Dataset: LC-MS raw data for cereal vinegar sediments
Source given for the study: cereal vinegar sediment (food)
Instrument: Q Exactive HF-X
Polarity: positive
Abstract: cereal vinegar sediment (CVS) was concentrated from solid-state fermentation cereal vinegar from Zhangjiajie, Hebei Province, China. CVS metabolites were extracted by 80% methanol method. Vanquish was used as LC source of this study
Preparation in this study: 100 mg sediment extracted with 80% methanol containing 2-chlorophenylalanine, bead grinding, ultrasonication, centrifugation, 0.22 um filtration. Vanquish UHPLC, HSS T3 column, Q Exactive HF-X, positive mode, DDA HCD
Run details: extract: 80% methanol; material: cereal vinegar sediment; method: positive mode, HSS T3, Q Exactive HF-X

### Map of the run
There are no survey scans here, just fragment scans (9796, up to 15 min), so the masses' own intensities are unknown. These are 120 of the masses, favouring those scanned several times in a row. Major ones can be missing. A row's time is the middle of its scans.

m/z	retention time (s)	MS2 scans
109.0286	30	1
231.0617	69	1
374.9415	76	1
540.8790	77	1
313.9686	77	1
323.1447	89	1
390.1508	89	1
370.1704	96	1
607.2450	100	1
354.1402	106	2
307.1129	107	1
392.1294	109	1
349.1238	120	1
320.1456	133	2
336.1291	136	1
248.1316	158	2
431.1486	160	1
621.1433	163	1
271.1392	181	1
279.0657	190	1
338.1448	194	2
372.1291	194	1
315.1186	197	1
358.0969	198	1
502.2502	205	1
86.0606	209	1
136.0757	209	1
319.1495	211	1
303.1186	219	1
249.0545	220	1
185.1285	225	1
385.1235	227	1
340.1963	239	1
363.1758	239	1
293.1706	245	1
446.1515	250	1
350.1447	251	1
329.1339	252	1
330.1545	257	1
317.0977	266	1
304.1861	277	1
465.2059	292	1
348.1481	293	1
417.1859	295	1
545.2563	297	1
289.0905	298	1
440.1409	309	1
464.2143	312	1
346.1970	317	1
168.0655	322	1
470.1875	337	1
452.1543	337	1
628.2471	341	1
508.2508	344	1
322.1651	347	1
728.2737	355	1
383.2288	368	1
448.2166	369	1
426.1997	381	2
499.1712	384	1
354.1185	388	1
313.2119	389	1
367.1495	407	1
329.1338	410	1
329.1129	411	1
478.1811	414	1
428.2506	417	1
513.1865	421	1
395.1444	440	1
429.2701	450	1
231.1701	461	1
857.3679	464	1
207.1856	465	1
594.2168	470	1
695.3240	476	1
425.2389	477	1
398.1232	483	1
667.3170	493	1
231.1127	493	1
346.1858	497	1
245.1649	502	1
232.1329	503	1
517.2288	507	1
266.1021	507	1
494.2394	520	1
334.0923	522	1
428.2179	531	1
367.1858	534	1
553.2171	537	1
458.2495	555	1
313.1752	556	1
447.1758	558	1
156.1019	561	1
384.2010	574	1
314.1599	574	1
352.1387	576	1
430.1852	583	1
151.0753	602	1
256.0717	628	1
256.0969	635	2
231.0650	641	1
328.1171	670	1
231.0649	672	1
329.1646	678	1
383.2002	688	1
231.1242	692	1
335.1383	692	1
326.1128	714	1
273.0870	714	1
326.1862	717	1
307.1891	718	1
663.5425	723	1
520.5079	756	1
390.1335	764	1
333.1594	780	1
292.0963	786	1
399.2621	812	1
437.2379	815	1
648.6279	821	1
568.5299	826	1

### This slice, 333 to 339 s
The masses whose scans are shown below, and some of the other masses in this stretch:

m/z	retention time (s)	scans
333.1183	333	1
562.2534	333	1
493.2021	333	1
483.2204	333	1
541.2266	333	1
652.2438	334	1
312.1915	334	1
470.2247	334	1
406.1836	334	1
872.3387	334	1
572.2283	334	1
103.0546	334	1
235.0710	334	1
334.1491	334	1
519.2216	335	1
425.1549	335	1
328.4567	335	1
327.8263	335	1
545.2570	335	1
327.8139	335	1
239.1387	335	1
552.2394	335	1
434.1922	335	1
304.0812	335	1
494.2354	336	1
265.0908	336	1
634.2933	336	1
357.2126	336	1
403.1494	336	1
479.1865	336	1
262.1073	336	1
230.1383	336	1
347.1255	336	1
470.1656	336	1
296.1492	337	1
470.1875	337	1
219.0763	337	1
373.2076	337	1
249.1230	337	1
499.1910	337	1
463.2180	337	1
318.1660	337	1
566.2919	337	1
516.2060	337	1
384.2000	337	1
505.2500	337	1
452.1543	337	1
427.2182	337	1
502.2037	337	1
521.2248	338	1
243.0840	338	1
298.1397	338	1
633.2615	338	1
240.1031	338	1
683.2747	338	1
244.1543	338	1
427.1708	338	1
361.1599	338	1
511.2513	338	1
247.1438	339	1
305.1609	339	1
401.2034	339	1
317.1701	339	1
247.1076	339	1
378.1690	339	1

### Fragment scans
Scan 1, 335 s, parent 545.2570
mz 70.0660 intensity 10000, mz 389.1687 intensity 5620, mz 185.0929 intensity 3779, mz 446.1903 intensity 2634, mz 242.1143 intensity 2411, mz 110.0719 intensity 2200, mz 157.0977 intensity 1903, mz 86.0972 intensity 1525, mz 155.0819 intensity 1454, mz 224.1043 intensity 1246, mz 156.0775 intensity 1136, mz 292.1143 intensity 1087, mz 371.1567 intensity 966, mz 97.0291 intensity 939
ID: By mass alone: 157.0977 C7H13N2O2+, 156.0775 C6H10N3O2+, 155.0819 C7H11N2O2+, 110.0719 C5H8N3+, 97.0291 C5H5O2+, 86.0972 C5H12N+, 70.0660 C4H8N+. Commonly read as 110.0719 (histidine immonium), 86.0972 (leucine or isoleucine immonium), 70.0660 (proline immonium), though other structures fit.

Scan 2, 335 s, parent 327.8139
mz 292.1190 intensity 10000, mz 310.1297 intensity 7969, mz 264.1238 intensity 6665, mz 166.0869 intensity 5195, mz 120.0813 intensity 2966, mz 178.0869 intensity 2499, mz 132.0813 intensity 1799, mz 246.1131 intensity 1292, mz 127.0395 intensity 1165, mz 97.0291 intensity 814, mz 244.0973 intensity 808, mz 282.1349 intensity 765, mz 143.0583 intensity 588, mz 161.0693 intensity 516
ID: By mass alone: 127.0395 C6H7O3+, 120.0813 C8H10N+, 97.0291 C5H5O2+. Commonly read as 120.0813 (phenylalanine immonium), though other structures fit.

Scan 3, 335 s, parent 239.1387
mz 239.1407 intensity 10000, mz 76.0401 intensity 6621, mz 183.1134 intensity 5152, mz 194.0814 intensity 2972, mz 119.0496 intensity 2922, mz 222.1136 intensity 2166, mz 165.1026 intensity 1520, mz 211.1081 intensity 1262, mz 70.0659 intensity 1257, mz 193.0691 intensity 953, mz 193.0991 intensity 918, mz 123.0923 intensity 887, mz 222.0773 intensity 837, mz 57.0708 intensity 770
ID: Best ion formula, uncertain: C12H19N2O3+. Confidence 0.72.
Peaks: m/z 57.0708 C4H9+; m/z 70.0659 C4H8N+; m/z 76.0401 C2H6NO2+; m/z 119.0496 C8H7O+; m/z 123.0923 C7H11N2+; m/z 165.1026 C9H13N2O+ loss of C3H6O2; m/z 183.1134 C9H15N2O2+ loss of C3H4O; m/z 194.0814 C10H12NO3+ loss of C2H7N; m/z 211.1081 C10H15N2O3+ loss of C2H4; m/z 222.1136 C12H16NO3+ loss of NH3; m/z 239.1407 precursor

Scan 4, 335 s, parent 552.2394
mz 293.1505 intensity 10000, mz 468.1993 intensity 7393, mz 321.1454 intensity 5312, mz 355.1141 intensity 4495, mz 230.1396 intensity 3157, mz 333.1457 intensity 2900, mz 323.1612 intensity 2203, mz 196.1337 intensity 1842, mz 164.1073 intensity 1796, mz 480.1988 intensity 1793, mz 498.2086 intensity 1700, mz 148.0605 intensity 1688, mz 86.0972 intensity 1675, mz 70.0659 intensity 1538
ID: Ion C22H38N3O13+, likely [M+H]+ of C22H37N3O13; structure open. Confidence 0.76.
Peaks: m/z 70.0659 C4H8N+; m/z 86.0972 C5H12N+; m/z 148.0605 C5H10NO4+; m/z 164.1073 C10H14NO+; m/z 196.1337 C11H18NO2+; m/z 230.1396 C11H20NO4+; m/z 293.1505 C15H21N2O4+; m/z 323.1612 C16H23N2O5+; m/z 468.1993 C21H30N3O9+; m/z 480.1988 C22H30N3O9+

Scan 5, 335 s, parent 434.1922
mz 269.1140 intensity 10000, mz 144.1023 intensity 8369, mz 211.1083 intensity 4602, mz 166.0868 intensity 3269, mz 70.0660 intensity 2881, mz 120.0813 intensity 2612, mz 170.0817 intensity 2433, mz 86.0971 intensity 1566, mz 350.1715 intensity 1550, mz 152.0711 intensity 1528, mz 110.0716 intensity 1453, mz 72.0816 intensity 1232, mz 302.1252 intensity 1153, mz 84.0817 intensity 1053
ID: Ranked ion formulas (unconfirmed): C21H28N3O7+, score 0.57. Top candidate: [M+H]+ of C21H27N3O7. If C21H28N3O7+: assigned ions: 350.1715 C17H24N3O5+, 302.1252 C13H20NO7+, 269.1140 C12H17N2O5+, 211.1083 C10H15N2O3+, 170.0817 C8H12NO3+, 166.0868 C9H12NO2+, 152.0711 C8H10NO2+, 144.1023 C7H14NO2+, 120.0813 C8H10N+, 110.0716 C5H8N3+, 86.0971 C5H12N+, 84.0817 C5H10N+, 72.0816 C4H10N+, 70.0660 C4H8N+.

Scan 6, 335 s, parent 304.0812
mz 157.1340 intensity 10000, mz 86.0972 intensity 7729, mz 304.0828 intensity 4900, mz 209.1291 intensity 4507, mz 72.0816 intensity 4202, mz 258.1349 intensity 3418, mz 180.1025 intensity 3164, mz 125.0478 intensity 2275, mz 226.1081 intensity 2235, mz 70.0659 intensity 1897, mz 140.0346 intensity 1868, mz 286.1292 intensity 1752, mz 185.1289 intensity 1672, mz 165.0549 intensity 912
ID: By mass alone: 140.0346 C6H6NO3+, 86.0972 C5H12N+, 72.0816 C4H10N+, 70.0659 C4H8N+. Commonly read as 86.0972 (leucine or isoleucine immonium), 70.0659 (proline immonium), though other structures fit.

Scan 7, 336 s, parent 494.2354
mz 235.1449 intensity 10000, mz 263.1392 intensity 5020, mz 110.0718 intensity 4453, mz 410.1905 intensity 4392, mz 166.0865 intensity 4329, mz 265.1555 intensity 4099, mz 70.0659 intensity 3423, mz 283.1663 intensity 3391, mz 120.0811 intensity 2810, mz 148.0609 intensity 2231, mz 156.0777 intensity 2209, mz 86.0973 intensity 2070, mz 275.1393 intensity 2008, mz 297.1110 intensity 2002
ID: By mass alone: 156.0777 C6H10N3O2+, 120.0811 C8H10N+, 110.0718 C5H8N3+, 86.0973 C5H12N+, 70.0659 C4H8N+. Commonly read as 120.0811 (phenylalanine immonium), 110.0718 (histidine immonium), 86.0973 (leucine or isoleucine immonium), though other structures fit.

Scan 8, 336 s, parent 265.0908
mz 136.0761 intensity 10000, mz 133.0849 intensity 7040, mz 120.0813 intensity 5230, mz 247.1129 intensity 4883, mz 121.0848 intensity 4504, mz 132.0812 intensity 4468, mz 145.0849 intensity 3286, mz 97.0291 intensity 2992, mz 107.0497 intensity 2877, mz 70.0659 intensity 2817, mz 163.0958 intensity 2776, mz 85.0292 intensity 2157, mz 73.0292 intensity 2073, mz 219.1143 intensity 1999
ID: By mass alone: 107.0497 C7H7O+, 97.0291 C5H5O2+, 85.0292 C4H5O2+, 73.0292 C3H5O2+, 70.0659 C4H8N+. Commonly read as 70.0659 (proline immonium), though other structures fit.

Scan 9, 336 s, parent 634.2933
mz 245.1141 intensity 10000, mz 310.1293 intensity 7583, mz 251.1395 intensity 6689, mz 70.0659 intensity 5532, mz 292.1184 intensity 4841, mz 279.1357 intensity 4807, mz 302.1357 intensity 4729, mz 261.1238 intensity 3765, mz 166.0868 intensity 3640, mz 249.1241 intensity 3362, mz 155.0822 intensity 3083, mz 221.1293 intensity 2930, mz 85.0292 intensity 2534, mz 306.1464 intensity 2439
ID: By mass alone: 155.0822 C7H11N2O2+, 85.0292 C4H5O2+, 70.0659 C4H8N+. Commonly read as 70.0659 (proline immonium), though other structures fit.

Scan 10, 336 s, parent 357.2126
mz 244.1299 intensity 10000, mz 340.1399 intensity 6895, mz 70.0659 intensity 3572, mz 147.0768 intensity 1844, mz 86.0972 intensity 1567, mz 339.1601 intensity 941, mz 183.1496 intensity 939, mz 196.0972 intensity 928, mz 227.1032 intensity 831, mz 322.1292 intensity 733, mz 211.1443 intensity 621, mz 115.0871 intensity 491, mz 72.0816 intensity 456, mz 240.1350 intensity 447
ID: Tentatively Ile-Pro-Gln, CCC(C)C(N)C(=O)N1CCCC1C(=O)NC(CCC(N)=O)C(=O)O or a related isomer (C16H28N4O5, [M+H]+). Confidence 0.51.
Peaks: m/z 70.0659 C4H8N+; m/z 72.0816 C4H10N+; m/z 86.0972 C5H12N+; m/z 115.0871 C5H11N2O+; m/z 147.0768 C5H11N2O3+; m/z 183.1496 C10H19N2O+; m/z 196.0972 C10H14NO3+; m/z 211.1443 C11H19N2O2+; m/z 227.1032 C10H15N2O4+; m/z 240.1350 C11H18N3O3+; m/z 244.1299 C10H18N3O4+

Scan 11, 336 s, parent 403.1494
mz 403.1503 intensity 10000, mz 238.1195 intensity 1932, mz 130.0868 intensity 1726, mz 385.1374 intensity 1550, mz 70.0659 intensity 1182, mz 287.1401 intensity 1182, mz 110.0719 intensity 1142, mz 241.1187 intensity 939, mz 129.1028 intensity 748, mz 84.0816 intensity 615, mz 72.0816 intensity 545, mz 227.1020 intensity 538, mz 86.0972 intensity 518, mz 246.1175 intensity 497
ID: By mass alone: 130.0868 C6H12NO2+, 129.1028 C6H13N2O+, 110.0719 C5H8N3+, 86.0972 C5H12N+, 84.0816 C5H10N+, 72.0816 C4H10N+, 70.0659 C4H8N+. Commonly read as 110.0719 (histidine immonium), 86.0972 (leucine or isoleucine immonium), 84.0816 (lysine or pipecolate immonium), though other structures fit.

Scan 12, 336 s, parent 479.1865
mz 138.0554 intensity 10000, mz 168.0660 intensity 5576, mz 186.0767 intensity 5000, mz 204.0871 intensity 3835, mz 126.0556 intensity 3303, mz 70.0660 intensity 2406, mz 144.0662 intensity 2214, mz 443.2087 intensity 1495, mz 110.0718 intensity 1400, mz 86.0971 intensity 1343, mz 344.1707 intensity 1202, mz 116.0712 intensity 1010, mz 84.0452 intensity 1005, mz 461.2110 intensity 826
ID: [M+H-H2O]+ of C19H32N2O13; probably (NAG)(NAM)-None, CC(=O)NC1C(OC2C(CO)OC(O)C(NC(C)=O)C2OC(C)C(=O)O)OC(CO)C(O)C1O or a near isomer. Confidence 0.77. Class: Organooxygen compounds.
Peaks: m/z 70.0660 C4H8N+; m/z 84.0452 C4H6NO+; m/z 86.0971 C5H12N+; m/z 116.0712 C5H10NO2+; m/z 126.0556 C6H8NO2+; m/z 138.0554 C7H8NO2+; m/z 144.0662 C6H10NO3+; m/z 168.0660 C8H10NO3+; m/z 186.0767 C8H12NO4+; m/z 204.0871 C8H14NO5+; m/z 344.1707 C16H26NO7+
Ranked candidates: 0.23 (NAG)(NAM)-None, CC(=O)NC1C(OC2C(CO)OC(O)C(NC(C)=O)C2OC(C)C(=O)O)OC(CO)C(O)C1O as [M+H-H2O]+; 0.07 (NAG)(anNAM)-None, CC(=O)NC1C(OC2C3COC(O3)C(NC(C)=O)C2OC(C)C(=O)O)OC(CO)C(O)C1O as [M+H]+; 0.07 beta-MurNAc-(1->4)-GlcpNAc, CC(=O)NC1C(O)OC(CO)C(OC2OC(CO)C(O)C(OC(C)C(=O)O)C2NC(C)=O)C1O as [M+H-H2O]+; 0.03 CC(=O)NC1C(OC(=O)C(C)OC2C(O)C(CO)OC(O)C2NC(C)=O)OC(CO)C(O)C1O as [M+H-H2O]+; 0.60 other

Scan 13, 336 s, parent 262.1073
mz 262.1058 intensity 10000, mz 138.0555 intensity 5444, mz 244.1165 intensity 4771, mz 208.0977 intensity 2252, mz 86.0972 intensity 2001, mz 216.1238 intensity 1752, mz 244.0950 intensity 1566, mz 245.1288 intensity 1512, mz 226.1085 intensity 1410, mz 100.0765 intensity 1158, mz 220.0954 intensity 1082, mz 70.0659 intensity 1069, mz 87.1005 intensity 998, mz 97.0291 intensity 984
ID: By mass alone: 138.0555 C7H8NO2+, 100.0765 C5H10NO+, 97.0291 C5H5O2+, 86.0972 C5H12N+, 70.0659 C4H8N+. Commonly read as 86.0972 (leucine or isoleucine immonium), 70.0659 (proline immonium), though other structures fit.

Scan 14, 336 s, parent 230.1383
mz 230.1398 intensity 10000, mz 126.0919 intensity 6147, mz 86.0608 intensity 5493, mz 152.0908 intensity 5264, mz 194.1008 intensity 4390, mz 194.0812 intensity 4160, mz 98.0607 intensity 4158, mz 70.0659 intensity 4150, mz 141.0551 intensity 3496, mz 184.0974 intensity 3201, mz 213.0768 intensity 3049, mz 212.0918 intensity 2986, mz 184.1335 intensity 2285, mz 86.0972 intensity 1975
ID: Ion formula C11H20NO4+; adduct and structure open. Confidence 0.96.
Peaks: m/z 70.0659 C4H8N+; m/z 86.0608 C4H8NO+; m/z 86.0972 C5H12N+; m/z 98.0607 C5H8NO+; m/z 126.0919 C7H12NO+; m/z 141.0551 C7H9O3+ loss of C4H11NO; m/z 184.0974 C9H14NO3+ loss of C2H6O; m/z 184.1335 C10H18NO2+ loss of CH2O2; m/z 230.1398 precursor

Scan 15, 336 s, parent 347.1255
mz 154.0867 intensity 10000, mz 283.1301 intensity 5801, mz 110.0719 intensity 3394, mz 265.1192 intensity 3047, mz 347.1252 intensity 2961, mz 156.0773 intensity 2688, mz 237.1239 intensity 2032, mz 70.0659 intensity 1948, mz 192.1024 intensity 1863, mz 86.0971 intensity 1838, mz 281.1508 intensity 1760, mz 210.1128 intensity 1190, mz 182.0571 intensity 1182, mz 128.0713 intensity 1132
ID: By mass alone: 154.0867 C8H12NO2+, 128.0713 C6H10NO2+, 110.0719 C5H8N3+, 86.0971 C5H12N+, 70.0659 C4H8N+. Commonly read as 110.0719 (histidine immonium), 86.0971 (leucine or isoleucine immonium), 70.0659 (proline immonium), though other structures fit.

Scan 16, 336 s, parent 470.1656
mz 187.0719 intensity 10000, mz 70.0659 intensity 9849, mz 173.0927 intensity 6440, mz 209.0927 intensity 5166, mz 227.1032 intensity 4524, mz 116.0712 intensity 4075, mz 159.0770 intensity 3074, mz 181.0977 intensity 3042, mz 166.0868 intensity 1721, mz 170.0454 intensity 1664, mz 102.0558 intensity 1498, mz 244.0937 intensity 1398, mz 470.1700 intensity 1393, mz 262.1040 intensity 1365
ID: By mass alone: 173.0927 C7H13N2O3+, 159.0770 C6H11N2O3+, 116.0712 C5H10NO2+, 102.0558 C4H8NO2+, 70.0659 C4H8N+. Commonly read as 70.0659 (proline immonium), though other structures fit.

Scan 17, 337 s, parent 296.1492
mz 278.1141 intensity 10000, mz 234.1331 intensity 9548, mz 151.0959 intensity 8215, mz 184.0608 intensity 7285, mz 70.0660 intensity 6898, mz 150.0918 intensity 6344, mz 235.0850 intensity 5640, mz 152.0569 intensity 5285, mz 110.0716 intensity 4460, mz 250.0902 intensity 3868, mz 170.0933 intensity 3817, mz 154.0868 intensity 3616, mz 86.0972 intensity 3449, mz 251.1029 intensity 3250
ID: Ion C15H22NO5+, likely [M+H]+ of C15H21NO5; structure open. Confidence 0.72.
Peaks: m/z 70.0660 C4H8N+; m/z 86.0972 C5H12N+; m/z 150.0918 C9H12NO+; m/z 152.0569 C4H10NO5+; m/z 154.0868 C8H12NO2+; m/z 184.0608 C8H10NO4+; m/z 235.0850 C12H13NO4+•

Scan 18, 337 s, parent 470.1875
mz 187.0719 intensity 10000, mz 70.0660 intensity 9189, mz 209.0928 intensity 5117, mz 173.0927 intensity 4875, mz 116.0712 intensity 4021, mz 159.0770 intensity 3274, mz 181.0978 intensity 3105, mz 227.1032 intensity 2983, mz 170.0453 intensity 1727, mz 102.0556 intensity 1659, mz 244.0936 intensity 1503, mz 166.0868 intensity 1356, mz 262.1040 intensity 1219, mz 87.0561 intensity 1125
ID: By mass alone: 173.0927 C7H13N2O3+, 159.0770 C6H11N2O3+, 116.0712 C5H10NO2+, 102.0556 C4H8NO2+, 87.0561 C3H7N2O+, 70.0660 C4H8N+. Commonly read as 70.0660 (proline immonium), though other structures fit. Ranked ion formulas (unconfirmed): C19H28N5O9+, score 0.08.

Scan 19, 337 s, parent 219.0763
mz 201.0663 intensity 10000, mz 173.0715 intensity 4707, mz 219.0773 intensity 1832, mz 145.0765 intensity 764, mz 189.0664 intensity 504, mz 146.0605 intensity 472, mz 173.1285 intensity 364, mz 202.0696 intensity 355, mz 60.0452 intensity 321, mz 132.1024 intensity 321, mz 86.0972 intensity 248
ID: Ion C11H11N2O3+, likely [M+H]+ of C11H10N2O3; structure open. Confidence 0.95.
Peaks: m/z 145.0765 C9H9N2+ loss of C2H2O3; m/z 146.0605 C9H8NO+ loss of C2H3NO2; m/z 173.0715 C10H9N2O+ loss of CH2O2; m/z 189.0664 C10H9N2O2+ loss of CH2O; m/z 201.0663 C11H9N2O2+ loss of H2O; m/z 219.0773 precursor

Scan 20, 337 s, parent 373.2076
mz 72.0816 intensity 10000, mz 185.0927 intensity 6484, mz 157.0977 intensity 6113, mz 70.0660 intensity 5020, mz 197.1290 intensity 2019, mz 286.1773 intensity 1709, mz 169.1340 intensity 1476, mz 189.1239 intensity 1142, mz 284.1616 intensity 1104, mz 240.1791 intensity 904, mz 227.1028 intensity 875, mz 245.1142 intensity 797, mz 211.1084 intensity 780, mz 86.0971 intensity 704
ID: Ion C16H29N4O6+, likely [M+H]+ of C16H28N4O6; structure open. Confidence 1.00. Class: Polypeptides.
Peaks: m/z 70.0660 C4H8N+; m/z 72.0816 C4H10N+; m/z 86.0971 C5H12N+; m/z 157.0977 C7H13N2O2+; m/z 169.1340 C9H17N2O+; m/z 185.0927 C8H13N2O3+; m/z 189.1239 C8H17N2O3+; m/z 197.1290 C10H17N2O2+; m/z 211.1084 C10H15N2O3+; m/z 227.1028 C10H15N2O4+; m/z 245.1142 C10H17N2O5+; m/z 284.1616 C13H22N3O4+ loss of C3H7NO2; m/z 286.1773 C13H24N3O4+ loss of C3H5NO2
Ranked candidates for C16H28N4O6 [M+H]+: 0.18 CC(NC(=O)C(NC(=O)C1CCCN1C(=O)C(N)CO)C(C)C)C(=O)O (in silico); 0.82 other

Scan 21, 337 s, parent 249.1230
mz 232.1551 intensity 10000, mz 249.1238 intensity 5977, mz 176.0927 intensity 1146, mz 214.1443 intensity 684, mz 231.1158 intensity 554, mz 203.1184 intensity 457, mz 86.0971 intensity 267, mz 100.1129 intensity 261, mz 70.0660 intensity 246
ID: Best ion formula, uncertain: C13H17N2O3+. This scan alone may not settle the call. Much of the strong signal is not assigned to this ion.

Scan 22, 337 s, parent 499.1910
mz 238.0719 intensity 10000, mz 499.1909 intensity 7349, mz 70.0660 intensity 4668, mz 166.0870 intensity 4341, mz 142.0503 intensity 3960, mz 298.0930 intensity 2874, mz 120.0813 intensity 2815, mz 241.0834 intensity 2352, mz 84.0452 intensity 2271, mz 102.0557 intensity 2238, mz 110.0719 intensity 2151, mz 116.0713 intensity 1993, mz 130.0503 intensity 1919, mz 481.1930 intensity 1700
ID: By mass alone: 142.0503 C6H8NO3+, 130.0503 C5H8NO3+, 120.0813 C8H10N+, 116.0713 C5H10NO2+, 110.0719 C5H8N3+, 102.0557 C4H8NO2+, 84.0452 C4H6NO+, 70.0660 C4H8N+. Commonly read as 120.0813 (phenylalanine immonium), 110.0719 (histidine immonium), 84.0452 (glutamate or glutamine fragment), though other structures fit.

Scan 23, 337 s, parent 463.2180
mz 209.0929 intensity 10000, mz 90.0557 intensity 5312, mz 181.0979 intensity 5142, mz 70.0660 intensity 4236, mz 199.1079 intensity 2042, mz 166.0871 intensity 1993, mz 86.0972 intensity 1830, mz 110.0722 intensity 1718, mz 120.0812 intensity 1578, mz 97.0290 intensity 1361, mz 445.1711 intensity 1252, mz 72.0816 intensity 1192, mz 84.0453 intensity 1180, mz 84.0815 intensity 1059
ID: Ion C22H31N4O7+, likely [M+H]+ of C22H30N4O7; structure open. Confidence 0.78.
Peaks: m/z 70.0660 C4H8N+; m/z 72.0816 C4H10N+; m/z 84.0453 C4H6NO+; m/z 84.0815 C5H10N+; m/z 86.0972 C5H12N+; m/z 90.0557 C3H8NO2+; m/z 97.0290 C5H5O2+; m/z 110.0722 C5H8N3+; m/z 120.0812 C8H10N+; m/z 166.0871 C9H12NO2+; m/z 181.0979 C9H13N2O2+; m/z 199.1079 C9H15N2O3+; m/z 209.0929 C10H13N2O3+

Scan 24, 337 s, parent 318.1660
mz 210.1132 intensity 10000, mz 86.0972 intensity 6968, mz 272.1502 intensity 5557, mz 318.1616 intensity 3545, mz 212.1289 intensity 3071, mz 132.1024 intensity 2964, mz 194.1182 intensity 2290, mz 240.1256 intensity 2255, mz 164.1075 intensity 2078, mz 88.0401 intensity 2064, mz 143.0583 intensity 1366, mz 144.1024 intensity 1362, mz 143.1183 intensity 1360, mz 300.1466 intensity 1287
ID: Ion C13H24N3O6+, likely [M+H]+ of C13H23N3O6; structure open. This scan alone may not settle the call. Confidence 0.86.
Peaks: m/z 86.0972 C5H12N+; m/z 88.0401 C3H6NO2+; m/z 132.1024 C6H14NO2+; m/z 143.1183 C7H15N2O+; m/z 144.1024 C7H14NO2+; m/z 164.1075 C10H14NO+; m/z 194.1182 C11H16NO2+; m/z 210.1132 C11H16NO3+; m/z 212.1289 C11H18NO3+

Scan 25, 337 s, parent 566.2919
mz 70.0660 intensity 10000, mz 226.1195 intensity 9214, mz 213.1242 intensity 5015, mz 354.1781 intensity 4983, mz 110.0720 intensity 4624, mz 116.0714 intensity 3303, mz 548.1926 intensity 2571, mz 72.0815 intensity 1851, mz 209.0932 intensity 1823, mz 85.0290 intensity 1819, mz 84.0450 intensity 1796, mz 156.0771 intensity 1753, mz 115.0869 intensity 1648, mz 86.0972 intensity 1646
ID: Ion C25H40N7O8+, likely [M+H]+ of C25H39N7O8; structure open. Confidence 0.97. Class: Polypeptides.
Peaks: m/z 70.0660 C4H8N+; m/z 72.0815 C4H10N+; m/z 84.0450 C4H6NO+; m/z 85.0290 C4H5O2+; m/z 86.0972 C5H12N+; m/z 110.0720 C5H8N3+; m/z 115.0869 C5H11N2O+; m/z 116.0714 C5H10NO2+; m/z 156.0771 C6H10N3O2+; m/z 209.0932 C10H13N2O3+; m/z 213.1242 C10H17N2O3+; m/z 226.1195 C10H16N3O3+; m/z 354.1781 C15H24N5O5+

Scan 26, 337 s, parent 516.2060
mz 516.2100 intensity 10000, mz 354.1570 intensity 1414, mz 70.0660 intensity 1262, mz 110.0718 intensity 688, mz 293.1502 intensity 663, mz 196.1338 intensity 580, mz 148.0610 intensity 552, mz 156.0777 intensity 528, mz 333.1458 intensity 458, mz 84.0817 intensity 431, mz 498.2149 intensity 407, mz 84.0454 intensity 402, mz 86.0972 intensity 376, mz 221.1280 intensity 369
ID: By mass alone: 156.0777 C6H10N3O2+, 148.0610 C5H10NO4+, 110.0718 C5H8N3+, 86.0972 C5H12N+, 84.0817 C5H10N+, 84.0454 C4H6NO+, 70.0660 C4H8N+. Commonly read as 110.0718 (histidine immonium), 86.0972 (leucine or isoleucine immonium), 84.0817 (lysine or pipecolate immonium), though other structures fit.

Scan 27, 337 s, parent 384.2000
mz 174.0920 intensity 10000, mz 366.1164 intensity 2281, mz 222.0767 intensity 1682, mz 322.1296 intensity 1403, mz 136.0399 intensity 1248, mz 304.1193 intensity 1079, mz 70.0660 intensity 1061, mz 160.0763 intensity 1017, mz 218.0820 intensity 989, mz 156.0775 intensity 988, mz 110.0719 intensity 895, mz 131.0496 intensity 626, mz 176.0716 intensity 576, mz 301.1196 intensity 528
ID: By mass alone: 156.0775 C6H10N3O2+, 110.0719 C5H8N3+, 70.0660 C4H8N+.

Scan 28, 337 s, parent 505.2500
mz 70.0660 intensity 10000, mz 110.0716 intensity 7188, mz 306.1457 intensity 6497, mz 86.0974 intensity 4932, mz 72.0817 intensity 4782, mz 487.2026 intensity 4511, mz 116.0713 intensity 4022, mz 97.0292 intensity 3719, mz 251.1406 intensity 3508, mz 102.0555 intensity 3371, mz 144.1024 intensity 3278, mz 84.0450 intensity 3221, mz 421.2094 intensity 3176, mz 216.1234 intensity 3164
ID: By mass alone: 144.1024 C7H14NO2+, 116.0713 C5H10NO2+, 110.0716 C5H8N3+, 102.0555 C4H8NO2+, 97.0292 C5H5O2+, 86.0974 C5H12N+, 84.0450 C4H6NO+, 72.0817 C4H10N+, 70.0660 C4H8N+. Commonly read as 110.0716 (histidine immonium), 86.0974 (leucine or isoleucine immonium), 84.0450 (glutamate or glutamine fragment), though other structures fit. Ranked ion formulas (unconfirmed): C21H37N4O10+, score 0.12.

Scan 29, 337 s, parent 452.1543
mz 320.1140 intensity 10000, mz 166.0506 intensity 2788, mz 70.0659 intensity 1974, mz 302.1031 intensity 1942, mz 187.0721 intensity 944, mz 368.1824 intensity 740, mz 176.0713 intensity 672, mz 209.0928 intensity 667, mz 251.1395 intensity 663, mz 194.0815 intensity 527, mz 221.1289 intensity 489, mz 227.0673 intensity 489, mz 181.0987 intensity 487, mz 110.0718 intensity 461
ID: Losses from the precursor: C5H8O4 to 320.1140. By mass alone: 70.0659 C4H8N+. Commonly read as 70.0659 (proline immonium), though other structures fit.

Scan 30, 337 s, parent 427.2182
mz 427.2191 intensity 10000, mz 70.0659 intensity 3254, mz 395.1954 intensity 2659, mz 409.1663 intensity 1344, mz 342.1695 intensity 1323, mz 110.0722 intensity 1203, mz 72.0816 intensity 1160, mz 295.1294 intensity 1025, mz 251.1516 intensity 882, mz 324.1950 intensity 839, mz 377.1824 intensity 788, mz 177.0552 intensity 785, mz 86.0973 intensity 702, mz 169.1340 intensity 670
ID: Ion formula C19H31N4O7+; adduct and structure open. This ion alone may not settle the call. Confidence 0.93.
Peaks: m/z 70.0659 C4H8N+; m/z 72.0816 C4H10N+; m/z 86.0973 C5H12N+; m/z 110.0722 C5H8N3+; m/z 169.1340 C9H17N2O+; m/z 177.0552 C10H9O3+; m/z 251.1516 C12H19N4O2+; m/z 295.1294 C14H19N2O5+; m/z 377.1824 C18H25N4O5+; m/z 395.1954 C18H27N4O6+ loss of CH4O; m/z 427.2191 precursor

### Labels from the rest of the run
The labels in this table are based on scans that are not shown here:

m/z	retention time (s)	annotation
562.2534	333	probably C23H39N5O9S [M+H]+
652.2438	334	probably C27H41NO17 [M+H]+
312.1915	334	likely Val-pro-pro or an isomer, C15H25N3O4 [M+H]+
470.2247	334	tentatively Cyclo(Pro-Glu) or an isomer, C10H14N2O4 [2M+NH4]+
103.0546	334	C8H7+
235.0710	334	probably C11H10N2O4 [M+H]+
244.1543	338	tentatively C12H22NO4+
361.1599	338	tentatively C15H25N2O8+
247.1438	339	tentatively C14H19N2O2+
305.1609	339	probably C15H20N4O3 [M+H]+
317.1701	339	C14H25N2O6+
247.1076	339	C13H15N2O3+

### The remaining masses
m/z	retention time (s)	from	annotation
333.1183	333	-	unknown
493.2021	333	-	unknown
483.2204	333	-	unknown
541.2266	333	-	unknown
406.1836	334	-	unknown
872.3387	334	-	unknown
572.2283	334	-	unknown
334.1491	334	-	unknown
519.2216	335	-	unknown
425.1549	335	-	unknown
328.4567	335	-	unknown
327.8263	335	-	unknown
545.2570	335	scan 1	unknown
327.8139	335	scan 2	unknown
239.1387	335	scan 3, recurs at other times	tentatively C12H19N2O3+ (perhaps background, or a peak's tail)
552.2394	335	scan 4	probably C22H37N3O13 [M+H]+
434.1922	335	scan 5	unknown
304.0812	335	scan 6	unknown
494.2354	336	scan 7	unknown
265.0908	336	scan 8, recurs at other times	unknown (perhaps background, or a peak's tail)
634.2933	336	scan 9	unknown
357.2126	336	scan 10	tentatively Ile-Pro-Gln or an isomer, C16H28N4O5 [M+H]+
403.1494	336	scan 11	unknown
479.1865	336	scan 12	likely (NAG)(NAM)-None or an isomer, C19H32N2O13 [M+H-H2O]+
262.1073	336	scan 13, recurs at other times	unknown (perhaps background, or a peak's tail)
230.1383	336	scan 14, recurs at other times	C11H20NO4+ (perhaps background, or a peak's tail)
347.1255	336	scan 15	unknown
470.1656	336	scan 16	unknown
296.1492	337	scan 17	probably C15H21NO5 [M+H]+
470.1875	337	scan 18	unknown
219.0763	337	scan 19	probably C11H10N2O3 [M+H]+
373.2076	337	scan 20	probably C16H28N4O6 [M+H]+
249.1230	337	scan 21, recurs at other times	tentatively C13H17N2O3+ (the spectrum may be mixed) (perhaps background, or a peak's tail)
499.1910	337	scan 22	unknown
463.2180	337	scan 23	probably C22H30N4O7 [M+H]+
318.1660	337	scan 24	probably C13H23N3O6 [M+H]+
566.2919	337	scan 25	probably C25H39N7O8 [M+H]+
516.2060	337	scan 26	unknown
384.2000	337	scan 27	unknown
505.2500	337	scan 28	unknown
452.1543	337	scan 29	unknown
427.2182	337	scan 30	probably C19H31N4O7+
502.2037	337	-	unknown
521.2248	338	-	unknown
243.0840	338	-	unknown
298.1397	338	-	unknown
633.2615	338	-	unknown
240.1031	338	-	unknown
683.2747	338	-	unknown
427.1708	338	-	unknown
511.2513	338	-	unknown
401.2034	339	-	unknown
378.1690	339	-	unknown